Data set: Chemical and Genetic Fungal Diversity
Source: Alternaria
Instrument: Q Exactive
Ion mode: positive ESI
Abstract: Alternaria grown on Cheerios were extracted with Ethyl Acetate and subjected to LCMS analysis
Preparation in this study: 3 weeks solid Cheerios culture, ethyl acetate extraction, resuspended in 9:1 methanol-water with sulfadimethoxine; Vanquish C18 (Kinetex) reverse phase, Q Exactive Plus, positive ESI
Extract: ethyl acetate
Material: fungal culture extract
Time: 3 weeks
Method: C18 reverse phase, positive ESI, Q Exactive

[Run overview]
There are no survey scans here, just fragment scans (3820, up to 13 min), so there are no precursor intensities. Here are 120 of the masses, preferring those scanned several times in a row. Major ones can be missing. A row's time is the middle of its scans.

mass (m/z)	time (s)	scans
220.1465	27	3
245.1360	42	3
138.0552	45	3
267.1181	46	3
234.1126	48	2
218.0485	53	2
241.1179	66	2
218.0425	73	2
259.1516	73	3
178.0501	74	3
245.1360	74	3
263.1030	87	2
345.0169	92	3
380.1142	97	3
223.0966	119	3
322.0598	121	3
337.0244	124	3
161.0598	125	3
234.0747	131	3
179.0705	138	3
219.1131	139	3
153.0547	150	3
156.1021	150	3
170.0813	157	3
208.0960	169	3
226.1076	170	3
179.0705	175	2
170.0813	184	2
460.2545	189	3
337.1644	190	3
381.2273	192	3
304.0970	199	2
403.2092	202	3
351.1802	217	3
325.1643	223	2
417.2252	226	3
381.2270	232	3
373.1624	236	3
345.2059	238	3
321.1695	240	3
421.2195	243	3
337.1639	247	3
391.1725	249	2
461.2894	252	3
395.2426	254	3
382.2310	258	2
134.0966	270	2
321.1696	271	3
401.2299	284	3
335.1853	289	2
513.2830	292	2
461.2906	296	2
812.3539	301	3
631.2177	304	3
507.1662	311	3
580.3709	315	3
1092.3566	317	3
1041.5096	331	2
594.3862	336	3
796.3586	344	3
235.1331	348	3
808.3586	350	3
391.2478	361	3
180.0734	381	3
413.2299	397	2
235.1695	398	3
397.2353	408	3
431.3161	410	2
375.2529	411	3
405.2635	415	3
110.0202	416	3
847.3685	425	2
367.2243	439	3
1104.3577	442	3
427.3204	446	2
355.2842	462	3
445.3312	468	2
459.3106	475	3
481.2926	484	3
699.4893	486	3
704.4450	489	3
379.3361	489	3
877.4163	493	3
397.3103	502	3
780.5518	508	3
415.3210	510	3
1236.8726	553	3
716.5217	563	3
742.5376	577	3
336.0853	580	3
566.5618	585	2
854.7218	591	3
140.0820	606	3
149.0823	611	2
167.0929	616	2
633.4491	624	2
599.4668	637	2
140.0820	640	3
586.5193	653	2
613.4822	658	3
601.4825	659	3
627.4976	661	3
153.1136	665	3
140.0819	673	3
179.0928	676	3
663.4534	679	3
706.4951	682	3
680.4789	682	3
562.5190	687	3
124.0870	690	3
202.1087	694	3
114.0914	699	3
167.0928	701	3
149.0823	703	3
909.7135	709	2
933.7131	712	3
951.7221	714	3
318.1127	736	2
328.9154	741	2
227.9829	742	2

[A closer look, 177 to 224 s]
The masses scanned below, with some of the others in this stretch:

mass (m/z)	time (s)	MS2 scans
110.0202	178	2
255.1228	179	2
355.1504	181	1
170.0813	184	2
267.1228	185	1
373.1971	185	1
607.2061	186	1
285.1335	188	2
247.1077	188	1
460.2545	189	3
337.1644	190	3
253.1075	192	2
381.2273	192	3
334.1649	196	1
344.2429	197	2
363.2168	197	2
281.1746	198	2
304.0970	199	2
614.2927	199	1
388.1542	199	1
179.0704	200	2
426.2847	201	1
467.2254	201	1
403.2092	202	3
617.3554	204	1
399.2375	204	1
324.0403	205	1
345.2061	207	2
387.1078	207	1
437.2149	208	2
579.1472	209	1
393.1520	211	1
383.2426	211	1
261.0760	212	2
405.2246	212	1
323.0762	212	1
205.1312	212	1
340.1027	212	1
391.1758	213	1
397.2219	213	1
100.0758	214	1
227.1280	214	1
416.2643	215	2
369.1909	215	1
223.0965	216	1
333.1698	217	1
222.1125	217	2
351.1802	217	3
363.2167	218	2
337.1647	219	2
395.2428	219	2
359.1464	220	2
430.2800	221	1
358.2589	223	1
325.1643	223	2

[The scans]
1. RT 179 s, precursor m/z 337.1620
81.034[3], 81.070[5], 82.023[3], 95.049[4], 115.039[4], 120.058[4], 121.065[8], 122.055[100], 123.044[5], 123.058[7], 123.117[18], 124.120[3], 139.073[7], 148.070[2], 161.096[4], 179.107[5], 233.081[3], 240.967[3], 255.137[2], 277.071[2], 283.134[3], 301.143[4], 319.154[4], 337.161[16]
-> Small ions: 123.117 C9H15+, 121.065 C8H9O+, 81.070 C6H9+.

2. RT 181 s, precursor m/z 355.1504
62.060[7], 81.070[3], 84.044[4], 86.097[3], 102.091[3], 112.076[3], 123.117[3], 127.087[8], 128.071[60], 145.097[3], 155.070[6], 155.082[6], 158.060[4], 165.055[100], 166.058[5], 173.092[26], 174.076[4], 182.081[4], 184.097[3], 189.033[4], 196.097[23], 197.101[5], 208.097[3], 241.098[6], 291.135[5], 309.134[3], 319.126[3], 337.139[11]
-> Ion C16H23N2O7+, likely [M+H]+ of C16H22N2O7; structure open. Estimated probability 0.96.
Peak assignments: 62.060 C2H8NO+; 127.087 C6H11N2O+; 128.071 C6H10NO2+; 155.070 C8H11O3+; 155.082 C7H11N2O2+; 158.060 C10H8NO+ (loss of C6H15NO6); 165.055 C9H9O3+ (loss of C7H14N2O4); 173.092 C7H13N2O3+ (loss of C9H10O4); 174.076 C7H12NO4+ (loss of C9H11NO3); 182.081 C9H12NO3+ (loss of C7H11NO4); 196.097 C10H14NO3+ (loss of C6H9NO4); 241.098 C14H13N2O2+; 291.135 C15H19N2O4+ (loss of CH2O2 + H2O); 337.139 C16H21N2O6+ (loss of H2O)
Possible structures for C16H22N2O7 [M+H]+ (probability): COc1cc(OC)cc(C(=O)NC(CCC(=O)NCCO)C(=O)O)c1 (in silico), p=0.11; something else, p=0.89

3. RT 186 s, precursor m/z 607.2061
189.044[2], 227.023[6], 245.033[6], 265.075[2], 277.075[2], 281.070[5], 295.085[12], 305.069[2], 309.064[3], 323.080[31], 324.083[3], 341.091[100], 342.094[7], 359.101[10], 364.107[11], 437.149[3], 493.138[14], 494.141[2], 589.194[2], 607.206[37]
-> Best formula C28H27FN8O7 as [M+H]+; not identified further.
Peak assignments: 281.070 C12H6FN8+; 295.085 C13H8FN8+; 607.206 C28H28FN8O7+ (precursor)

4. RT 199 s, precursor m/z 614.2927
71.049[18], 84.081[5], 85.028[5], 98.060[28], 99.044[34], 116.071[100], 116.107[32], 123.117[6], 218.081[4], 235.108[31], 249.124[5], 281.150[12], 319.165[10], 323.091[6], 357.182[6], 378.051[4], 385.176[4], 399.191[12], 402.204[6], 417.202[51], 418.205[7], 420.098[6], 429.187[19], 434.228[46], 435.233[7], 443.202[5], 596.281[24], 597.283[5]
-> Neutral losses: H2O to 596.281, C6H12O6 to 434.228. Candidate ion formulas, none certain: C28H44N3O12+ 0.79; C29H48N3O7S2+ 0.09. If right, neutral C28H43N3O12, [M+H]+. Under C28H44N3O12+: assigned product ions: 596.281 C28H42N3O11+, 443.202 C20H31N2O9+, 434.228 C22H32N3O6+, 429.187 C19H29N2O9+, 417.202 C22H29N2O6+, 357.182 C20H25N2O4+, 323.091 C19H15O5+, 319.165 C17H23N2O4+, 281.150 C14H21N2O4+, 249.124 C13H17N2O3+, 235.108 C12H15N2O3+, 218.081 C12H12NO3+, 123.117 C9H15+, 116.107 C6H14NO+, 116.071 C5H10NO2+, 99.044 C5H7O2+, 98.060 C5H8NO+, 85.028 C4H5O2+, 84.081 C5H10N+, 71.049 C4H7O+.

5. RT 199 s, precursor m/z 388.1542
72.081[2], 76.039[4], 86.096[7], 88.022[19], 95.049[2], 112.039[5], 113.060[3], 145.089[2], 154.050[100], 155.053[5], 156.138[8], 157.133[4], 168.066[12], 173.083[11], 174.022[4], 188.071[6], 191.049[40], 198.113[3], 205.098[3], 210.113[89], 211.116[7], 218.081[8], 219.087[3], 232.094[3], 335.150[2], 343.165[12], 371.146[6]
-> Small ions: 168.066 C8H10NO3+, 156.138 C9H18NO+, 154.050 C7H8NO3+, 112.039 C5H6NO2+, 86.096 C5H12N+. Candidate ion formulas, none certain: C16H26N3O6S+ 0.16.

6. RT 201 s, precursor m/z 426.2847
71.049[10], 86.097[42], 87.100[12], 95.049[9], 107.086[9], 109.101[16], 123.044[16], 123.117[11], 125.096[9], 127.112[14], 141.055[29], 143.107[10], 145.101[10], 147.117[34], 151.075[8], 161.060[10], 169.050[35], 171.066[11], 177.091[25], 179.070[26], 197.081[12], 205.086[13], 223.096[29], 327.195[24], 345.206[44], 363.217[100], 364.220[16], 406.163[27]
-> The ion is C23H40NO6+. Estimated probability 0.99.
Peak assignments: 71.049 C4H7O+; 95.049 C6H7O+; 107.086 C8H11+; 109.101 C8H13+; 123.044 C7H7O2+; 123.117 C9H15+; 125.096 C8H13O+; 127.112 C8H15O+; 141.055 C7H9O3+; 143.107 C8H15O2+; 145.101 C11H13+; 147.117 C11H15+; 151.075 C9H11O2+; 161.060 C10H9O2+; 169.050 C8H9O4+; 171.066 C8H11O4+; 177.091 C11H13O2+; 179.070 C10H11O3+; 197.081 C10H13O4+; 205.086 C12H13O3+; 223.096 C12H15O4+; 327.195 C21H27O3+; 345.206 C21H29O4+; 363.217 C21H31O5+

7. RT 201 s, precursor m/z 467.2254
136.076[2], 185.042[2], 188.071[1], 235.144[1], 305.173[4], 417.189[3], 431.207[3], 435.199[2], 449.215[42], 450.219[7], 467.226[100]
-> Ion C22H36NaO9+, likely [M+Na]+ of C22H36O9; structure open. Estimated probability 0.96.
Peak assignments: 185.042 C6H10NaO5+; 305.173 C16H26NaO4+ (loss of C6H10O5); 449.215 C22H34NaO8+ (loss of H2O); 467.226 C22H36NaO9+ (precursor)

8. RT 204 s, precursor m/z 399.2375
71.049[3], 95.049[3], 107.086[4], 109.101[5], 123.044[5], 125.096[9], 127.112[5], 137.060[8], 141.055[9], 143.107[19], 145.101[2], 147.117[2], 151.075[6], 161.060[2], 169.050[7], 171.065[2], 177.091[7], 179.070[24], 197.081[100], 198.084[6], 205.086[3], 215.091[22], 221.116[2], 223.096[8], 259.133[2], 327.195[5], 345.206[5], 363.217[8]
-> The ion is C21H35O7+. Estimated probability 0.98.
Peak assignments: 107.086 C8H11+; 109.101 C8H13+; 123.044 C7H7O2+; 125.096 C8H13O+; 127.112 C8H15O+; 137.060 C8H9O2+; 141.055 C7H9O3+; 143.107 C8H15O2+; 151.075 C9H11O2+; 169.050 C8H9O4+; 177.091 C11H13O2+; 179.070 C10H11O3+; 197.081 C10H13O4+; 215.091 C10H15O5+ (loss of C11H20O2); 223.096 C12H15O4+ (loss of C9H20O3); 327.195 C21H27O3+; 345.206 C21H29O4+ (loss of 3 H2O); 363.217 C21H31O5+ (loss of 2 H2O)

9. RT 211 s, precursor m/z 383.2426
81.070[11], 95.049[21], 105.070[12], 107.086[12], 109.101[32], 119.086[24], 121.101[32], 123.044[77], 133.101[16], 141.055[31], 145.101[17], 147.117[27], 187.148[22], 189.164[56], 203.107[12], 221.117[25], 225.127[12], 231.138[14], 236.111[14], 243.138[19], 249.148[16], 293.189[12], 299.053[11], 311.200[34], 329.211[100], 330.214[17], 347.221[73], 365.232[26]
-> The ion is C21H35O6+. Estimated probability 1.00. Class: Prenol lipids.
Peak assignments: 81.070 C6H9+; 95.049 C6H7O+; 105.070 C8H9+; 107.086 C8H11+; 109.101 C8H13+; 119.086 C9H11+; 121.101 C9H13+; 123.044 C7H7O2+; 133.101 C10H13+; 141.055 C7H9O3+; 145.101 C11H13+; 147.117 C11H15+; 187.148 C14H19+ (loss of C7H16O6); 189.164 C14H21+ (loss of C7H14O6); 203.107 C13H15O2+; 221.117 C13H17O3+ (loss of C8H18O3); 249.148 C15H21O3+ (loss of C6H14O3); 293.189 C21H25O+; 311.200 C21H27O2+; 329.211 C21H29O3+ (loss of 3 H2O); 347.221 C21H31O4+ (loss of 2 H2O); 365.232 C21H33O5+ (loss of H2O)

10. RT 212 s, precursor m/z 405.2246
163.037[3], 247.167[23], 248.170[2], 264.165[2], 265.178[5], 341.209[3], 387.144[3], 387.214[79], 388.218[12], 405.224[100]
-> Ion C21H34NaO6+, likely [M+Na]+ of C21H34O6; structure open. Estimated probability 0.95.
Peak assignments: 247.167 C14H24NaO2+ (loss of C7H10O4); 265.178 C14H26NaO3+ (loss of C7H8O3); 387.214 C21H32NaO5+ (loss of H2O); 405.224 C21H34NaO6+ (precursor)

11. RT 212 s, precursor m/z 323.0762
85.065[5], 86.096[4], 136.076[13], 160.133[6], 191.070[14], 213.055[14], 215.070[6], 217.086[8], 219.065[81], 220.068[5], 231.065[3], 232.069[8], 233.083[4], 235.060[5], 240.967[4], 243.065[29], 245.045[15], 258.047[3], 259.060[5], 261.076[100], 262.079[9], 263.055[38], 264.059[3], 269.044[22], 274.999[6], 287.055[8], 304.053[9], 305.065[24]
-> Ion C15H15O8+, likely [M+H]+ of C15H14O8; structure open. Estimated probability 0.99.
Peak assignments: 85.065 C5H9O+; 191.070 C11H11O3+ (loss of C4H4O5); 213.055 C13H9O3+ (loss of C2H6O5); 215.070 C13H11O3+ (loss of C2H4O5); 217.086 C13H13O3+ (loss of C2H2O5); 219.065 C12H11O4+ (loss of C3H4O4); 235.060 C12H11O5+ (loss of C3H4O3); 243.065 C14H11O4+ (loss of CH4O4); 245.045 C13H9O5+ (loss of C2H6O3); 259.060 C14H11O5+ (loss of CH2O2 + H2O); 261.076 C14H13O5+ (loss of CH2O3); 263.055 C13H11O6+ (loss of C2H4O2); 269.044 C15H9O5+ (loss of 3 H2O); 287.055 C15H11O6+ (loss of 2 H2O); 305.065 C15H13O7+ (loss of H2O)
Possible structures for C15H14O8 [M+H]+ (probability): COc1cc(O)c(C(=O)O)c(C2=CC(=O)OC2(C)CC(=O)O)c1, p=0.32; COc1cc(O)c2c(c1)C1(CC(=O)O)OC(=O)CC1(C)OC2=O, p=0.08; COc1cc(O)c2c(c1)C(=CC(=O)O)C(C)(CC(=O)O)OC2=O, p=0.06; something else, p=0.54

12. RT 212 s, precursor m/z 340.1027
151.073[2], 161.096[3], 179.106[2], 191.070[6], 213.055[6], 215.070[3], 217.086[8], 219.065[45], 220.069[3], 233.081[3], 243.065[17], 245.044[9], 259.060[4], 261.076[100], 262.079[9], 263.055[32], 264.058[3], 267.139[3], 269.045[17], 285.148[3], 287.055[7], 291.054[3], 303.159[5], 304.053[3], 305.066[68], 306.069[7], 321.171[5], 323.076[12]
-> Appears at about the same time as scan 11, and together they fit one molecule, C15H14O8, as [M+H]+ there and [M+NH4]+ here. So this ion is probably C15H18NO8+.
Peak assignments: 191.070 C11H11O3+ (loss of C4H7NO5); 213.055 C13H9O3+; 217.086 C13H13O3+ (loss of C2H5NO5); 219.065 C12H11O4+ (loss of C3H7NO4); 243.065 C14H11O4+; 245.044 C13H9O5+; 259.060 C14H11O5+; 261.076 C14H13O5+ (loss of CH5NO3); 263.055 C13H11O6+ (loss of C2H7NO2); 269.045 C15H9O5+; 287.055 C15H11O6+ (loss of 2 H2O + NH3); 305.066 C15H13O7+ (loss of H2O + NH3); 323.076 C15H15O8+ (loss of NH3)

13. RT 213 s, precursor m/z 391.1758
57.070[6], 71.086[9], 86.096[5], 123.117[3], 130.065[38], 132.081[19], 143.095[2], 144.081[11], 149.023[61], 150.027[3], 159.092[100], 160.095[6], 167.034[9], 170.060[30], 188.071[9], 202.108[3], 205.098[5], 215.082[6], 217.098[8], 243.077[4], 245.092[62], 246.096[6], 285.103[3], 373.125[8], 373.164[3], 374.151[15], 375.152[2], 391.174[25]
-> Putatively H-trp-trp-oh (C22H22N4O3, [M+H]+): NC(Cc1c[nH]c2ccccc12)C(=O)NC(Cc1c[nH]c2ccccc12)C(=O)O Stereochemistry is not determined.
Peak assignments: 57.070 C4H9+; 71.086 C5H11+; 86.096 C5H12N+; 130.065 C9H8N+ indolylmethyl (quinolinium); 132.081 C9H10N+; 144.081 C10H10N+; 149.023 C8H5O3+; 159.092 C10H11N2+ tryptophan immonium; 170.060 C11H8NO+; 188.071 C11H10NO2+; 205.098 C11H13N2O2+ (loss of C11H10N2O); 215.082 C12H11N2O2+ (loss of C10H12N2O); 243.077 C13H11N2O3+ (loss of C9H12N2); 245.092 C13H13N2O3+ (loss of C9H10N2); 285.103 C19H13N2O+ (loss of C3H10N2O2); 374.151 C22H20N3O3+ (loss of NH3); 391.174 C22H23N4O3+ (precursor)

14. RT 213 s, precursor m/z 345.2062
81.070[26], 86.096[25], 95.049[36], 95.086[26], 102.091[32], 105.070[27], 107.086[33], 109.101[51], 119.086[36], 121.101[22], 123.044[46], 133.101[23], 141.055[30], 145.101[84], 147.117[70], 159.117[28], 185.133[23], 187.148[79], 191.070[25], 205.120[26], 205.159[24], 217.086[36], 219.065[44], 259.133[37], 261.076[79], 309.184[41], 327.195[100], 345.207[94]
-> Neutral losses: H2O to 327.195, 2 H2O to 309.184. Small ions: 159.117 C12H15+, 147.117 C11H15+, 145.101 C11H13+, 141.055 C7H9O3+, 133.101 C10H13+, 123.044 C7H7O2+, 121.101 C9H13+, 119.086 C9H11+, 109.101 C8H13+, 107.086 C8H11+, 105.070 C8H9+, 102.091 C5H12NO+, 95.086 C7H11+, 95.049 C6H7O+, 86.096 C5H12N+, 81.070 C6H9+. Possible markers: 86.096 (leucine or isoleucine immonium).

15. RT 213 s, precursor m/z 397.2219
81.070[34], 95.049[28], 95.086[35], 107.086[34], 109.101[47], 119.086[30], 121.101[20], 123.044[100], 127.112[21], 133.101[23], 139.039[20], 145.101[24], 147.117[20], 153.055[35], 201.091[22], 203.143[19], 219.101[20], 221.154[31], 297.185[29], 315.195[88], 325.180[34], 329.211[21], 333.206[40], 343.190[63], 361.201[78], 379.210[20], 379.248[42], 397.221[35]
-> The ion is C21H33O7+. Estimated probability 1.00.
Peak assignments: 81.070 C6H9+; 95.049 C6H7O+; 95.086 C7H11+; 107.086 C8H11+; 109.101 C8H13+; 119.086 C9H11+; 121.101 C9H13+; 123.044 C7H7O2+; 127.112 C8H15O+; 133.101 C10H13+; 139.039 C7H7O3+; 145.101 C11H13+; 147.117 C11H15+; 153.055 C8H9O3+; 201.091 C13H13O2+; 203.143 C14H19O+ (loss of C7H14O6); 219.101 C13H15O3+ (loss of C8H18O4); 221.154 C14H21O2+ (loss of C7H12O5); 297.185 C20H25O2+; 315.195 C20H27O3+; 325.180 C21H25O3+; 333.206 C20H29O4+ (loss of CH2O2 + H2O); 343.190 C21H27O4+ (loss of 3 H2O); 361.201 C21H29O5+ (loss of 2 H2O); 397.221 C21H33O7+ (precursor)

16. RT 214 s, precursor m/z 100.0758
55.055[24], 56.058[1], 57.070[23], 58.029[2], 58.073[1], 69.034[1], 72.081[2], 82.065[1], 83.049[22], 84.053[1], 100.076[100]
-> The ion is C5H10NO+. Estimated probability 1.00.
Peak assignments: 55.055 C4H7+ (loss of CH3NO); 57.070 C4H9+ (loss of HNCO); 58.029 C2H4NO+ (loss of C3H6); 69.034 C4H5O+ (loss of CH5N); 72.081 C4H10N+ (loss of CO); 83.049 C5H7O+ (loss of NH3); 100.076 C5H10NO+ (precursor)

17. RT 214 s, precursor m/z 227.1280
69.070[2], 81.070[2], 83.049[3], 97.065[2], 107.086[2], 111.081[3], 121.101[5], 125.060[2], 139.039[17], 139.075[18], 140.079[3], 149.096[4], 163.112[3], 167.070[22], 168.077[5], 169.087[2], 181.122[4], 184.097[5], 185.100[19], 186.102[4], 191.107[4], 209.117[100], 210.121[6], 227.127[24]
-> Ion C12H19O4+, likely [M+H]+ of C12H18O4; structure open. Estimated probability 0.98.
Peak assignments: 121.101 C9H13+ (loss of C3H6O4); 139.039 C7H7O3+ (loss of C5H12O); 139.075 C8H11O2+ (loss of C4H8O2); 167.070 C9H11O3+ (loss of C3H8O); 209.117 C12H17O3+ (loss of H2O); 227.127 C12H19O4+ (precursor)
Possible structures for C12H18O4 [M+H]+ (probability): Scopupyrone, COc1cc(C(C)CC(C)O)oc(=O)c1C, p=0.31; something else, p=0.69

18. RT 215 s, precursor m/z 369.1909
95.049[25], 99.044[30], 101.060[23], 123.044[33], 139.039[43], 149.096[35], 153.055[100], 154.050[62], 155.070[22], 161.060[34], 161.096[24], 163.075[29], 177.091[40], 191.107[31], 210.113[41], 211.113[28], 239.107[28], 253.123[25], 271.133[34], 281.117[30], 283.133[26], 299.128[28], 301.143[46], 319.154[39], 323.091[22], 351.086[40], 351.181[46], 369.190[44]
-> Ion formula probably C19H29O7+. Estimated probability 0.81.
Peak assignments: 95.049 C6H7O+; 99.044 C5H7O2+; 101.060 C5H9O2+; 123.044 C7H7O2+; 139.039 C7H7O3+; 149.096 C10H13O+; 153.055 C8H9O3+; 155.070 C8H11O3+; 161.060 C10H9O2+; 161.096 C11H13O+; 163.075 C10H11O2+; 177.091 C11H13O2+ (loss of C8H16O5); 191.107 C12H15O2+ (loss of C7H14O5); 239.107 C16H15O2+; 253.123 C17H17O2+; 271.133 C17H19O3+; 281.117 C18H17O3+; 283.133 C18H19O3+; 299.128 C18H19O4+; 301.143 C18H21O4+; 319.154 C18H23O5+; 351.181 C19H27O6+ (loss of H2O); 369.190 C19H29O7+ (precursor)

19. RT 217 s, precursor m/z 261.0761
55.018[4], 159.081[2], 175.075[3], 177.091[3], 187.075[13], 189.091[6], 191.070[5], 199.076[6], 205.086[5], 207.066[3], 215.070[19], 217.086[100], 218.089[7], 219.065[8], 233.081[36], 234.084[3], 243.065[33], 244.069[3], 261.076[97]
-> The ion is C14H13O5+. Estimated probability 1.00.
Peak assignments: 187.075 C12H11O2+ (loss of C2H2O3); 189.091 C12H13O2+ (loss of C2O3); 191.070 C11H11O3+ (loss of C3H2O2); 199.076 C13H11O2+ (loss of CH2O3); 205.086 C12H13O3+ (loss of C2O2); 215.070 C13H11O3+ (loss of CH2O2); 217.086 C13H13O3+ (loss of CO2); 219.065 C12H11O4+ (loss of C2H2O); 233.081 C13H13O4+ (loss of CO); 243.065 C14H11O4+ (loss of H2O); 261.076 C14H13O5+ (precursor)

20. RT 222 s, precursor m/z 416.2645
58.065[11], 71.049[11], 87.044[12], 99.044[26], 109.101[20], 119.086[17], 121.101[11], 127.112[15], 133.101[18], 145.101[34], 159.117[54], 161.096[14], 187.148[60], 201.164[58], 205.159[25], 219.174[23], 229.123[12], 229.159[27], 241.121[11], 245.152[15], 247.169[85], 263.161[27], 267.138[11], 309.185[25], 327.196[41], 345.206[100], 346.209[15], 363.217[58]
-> Ion C21H38NO7+, likely [M+NH4]+ of C21H34O7; structure open. Estimated probability 0.90.
Peak assignments: 71.049 C4H7O+; 87.044 C4H7O2+; 99.044 C5H7O2+; 109.101 C8H13+; 119.086 C9H11+; 121.101 C9H13+; 127.112 C8H15O+; 133.101 C10H13+; 145.101 C11H13+; 159.117 C12H15+; 161.096 C11H13O+; 187.148 C14H19+; 201.164 C15H21+; 205.159 C14H21O+; 219.174 C15H23O+ (loss of C6H15NO6); 327.196 C21H27O3+; 345.206 C21H29O4+; 363.217 C21H31O5+ (loss of 2 H2O + NH3)

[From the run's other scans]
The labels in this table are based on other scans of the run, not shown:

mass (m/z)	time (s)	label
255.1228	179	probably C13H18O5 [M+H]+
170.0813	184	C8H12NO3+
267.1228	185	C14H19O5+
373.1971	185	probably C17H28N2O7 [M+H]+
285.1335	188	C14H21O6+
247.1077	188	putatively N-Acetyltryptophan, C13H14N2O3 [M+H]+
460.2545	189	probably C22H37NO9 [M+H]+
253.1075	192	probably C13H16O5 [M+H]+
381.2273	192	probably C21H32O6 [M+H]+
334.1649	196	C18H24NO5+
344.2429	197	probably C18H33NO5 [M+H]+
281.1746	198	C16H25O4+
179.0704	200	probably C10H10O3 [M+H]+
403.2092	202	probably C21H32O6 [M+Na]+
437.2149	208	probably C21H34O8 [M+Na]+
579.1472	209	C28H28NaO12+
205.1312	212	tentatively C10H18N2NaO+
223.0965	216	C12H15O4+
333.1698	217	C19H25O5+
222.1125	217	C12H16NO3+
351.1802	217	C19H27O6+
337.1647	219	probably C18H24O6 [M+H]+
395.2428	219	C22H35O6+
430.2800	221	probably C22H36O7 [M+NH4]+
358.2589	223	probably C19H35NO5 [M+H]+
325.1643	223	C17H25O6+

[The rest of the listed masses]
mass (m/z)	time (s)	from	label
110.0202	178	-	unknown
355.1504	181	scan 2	probably C16H22N2O7 [M+H]+
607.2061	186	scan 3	probably C28H27FN8O7 [M+H]+
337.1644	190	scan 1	unknown
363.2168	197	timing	probably [M+H-H2O]+ of the molecule that gives 381.2273 (C21H32O6)
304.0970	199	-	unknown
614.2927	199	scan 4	unknown
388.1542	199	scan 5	unknown
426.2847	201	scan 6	C23H40NO6+
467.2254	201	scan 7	probably C22H36O9 [M+Na]+
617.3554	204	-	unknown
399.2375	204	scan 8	C21H35O7+
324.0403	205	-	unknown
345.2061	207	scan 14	unknown
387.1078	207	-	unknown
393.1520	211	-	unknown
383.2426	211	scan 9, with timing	probably [M+H]+ of the molecule that gives 405.2246 (C21H34O6)
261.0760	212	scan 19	C14H13O5+
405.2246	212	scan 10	probably C21H34O6 [M+Na]+
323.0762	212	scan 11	probably C15H14O8 [M+H]+
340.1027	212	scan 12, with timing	probably [M+NH4]+ of the molecule that gives 323.0762 (C15H14O8)
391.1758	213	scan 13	putatively H-trp-trp-oh, C22H22N4O3 [M+H]+
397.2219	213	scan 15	C21H33O7+
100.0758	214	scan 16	C5H10NO+
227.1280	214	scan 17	probably C12H18O4 [M+H]+
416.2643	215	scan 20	probably C21H34O7 [M+NH4]+
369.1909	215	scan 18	tentatively C19H29O7+
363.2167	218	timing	probably [M+H-2H2O]+ of the molecule that gives 416.2643 (C21H34O7)
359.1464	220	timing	probably [M+Na]+ of the molecule that gives 337.1647 (C18H24O6)

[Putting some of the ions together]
- At 192 s, 2 masses probably come from one molecule, C21H32O6: 381.2273 [M+H]+ and 363.2168 [M+H-H2O]+.
- At 212 s, 2 masses probably come from one molecule, C21H34O6: 405.2246 [M+Na]+ and 383.2426 [M+H]+.
- At 212 s, 2 masses probably come from one molecule, C15H14O8: 323.0762 [M+H]+ and 340.1027 [M+NH4]+.
- At 215 s, 2 masses probably come from one molecule, C21H34O7: 416.2643 [M+NH4]+ and 363.2167 [M+H-2H2O]+.
- At 219 s, 2 masses probably come from one molecule, C18H24O6: 337.1647 [M+H]+ and 359.1464 [M+Na]+.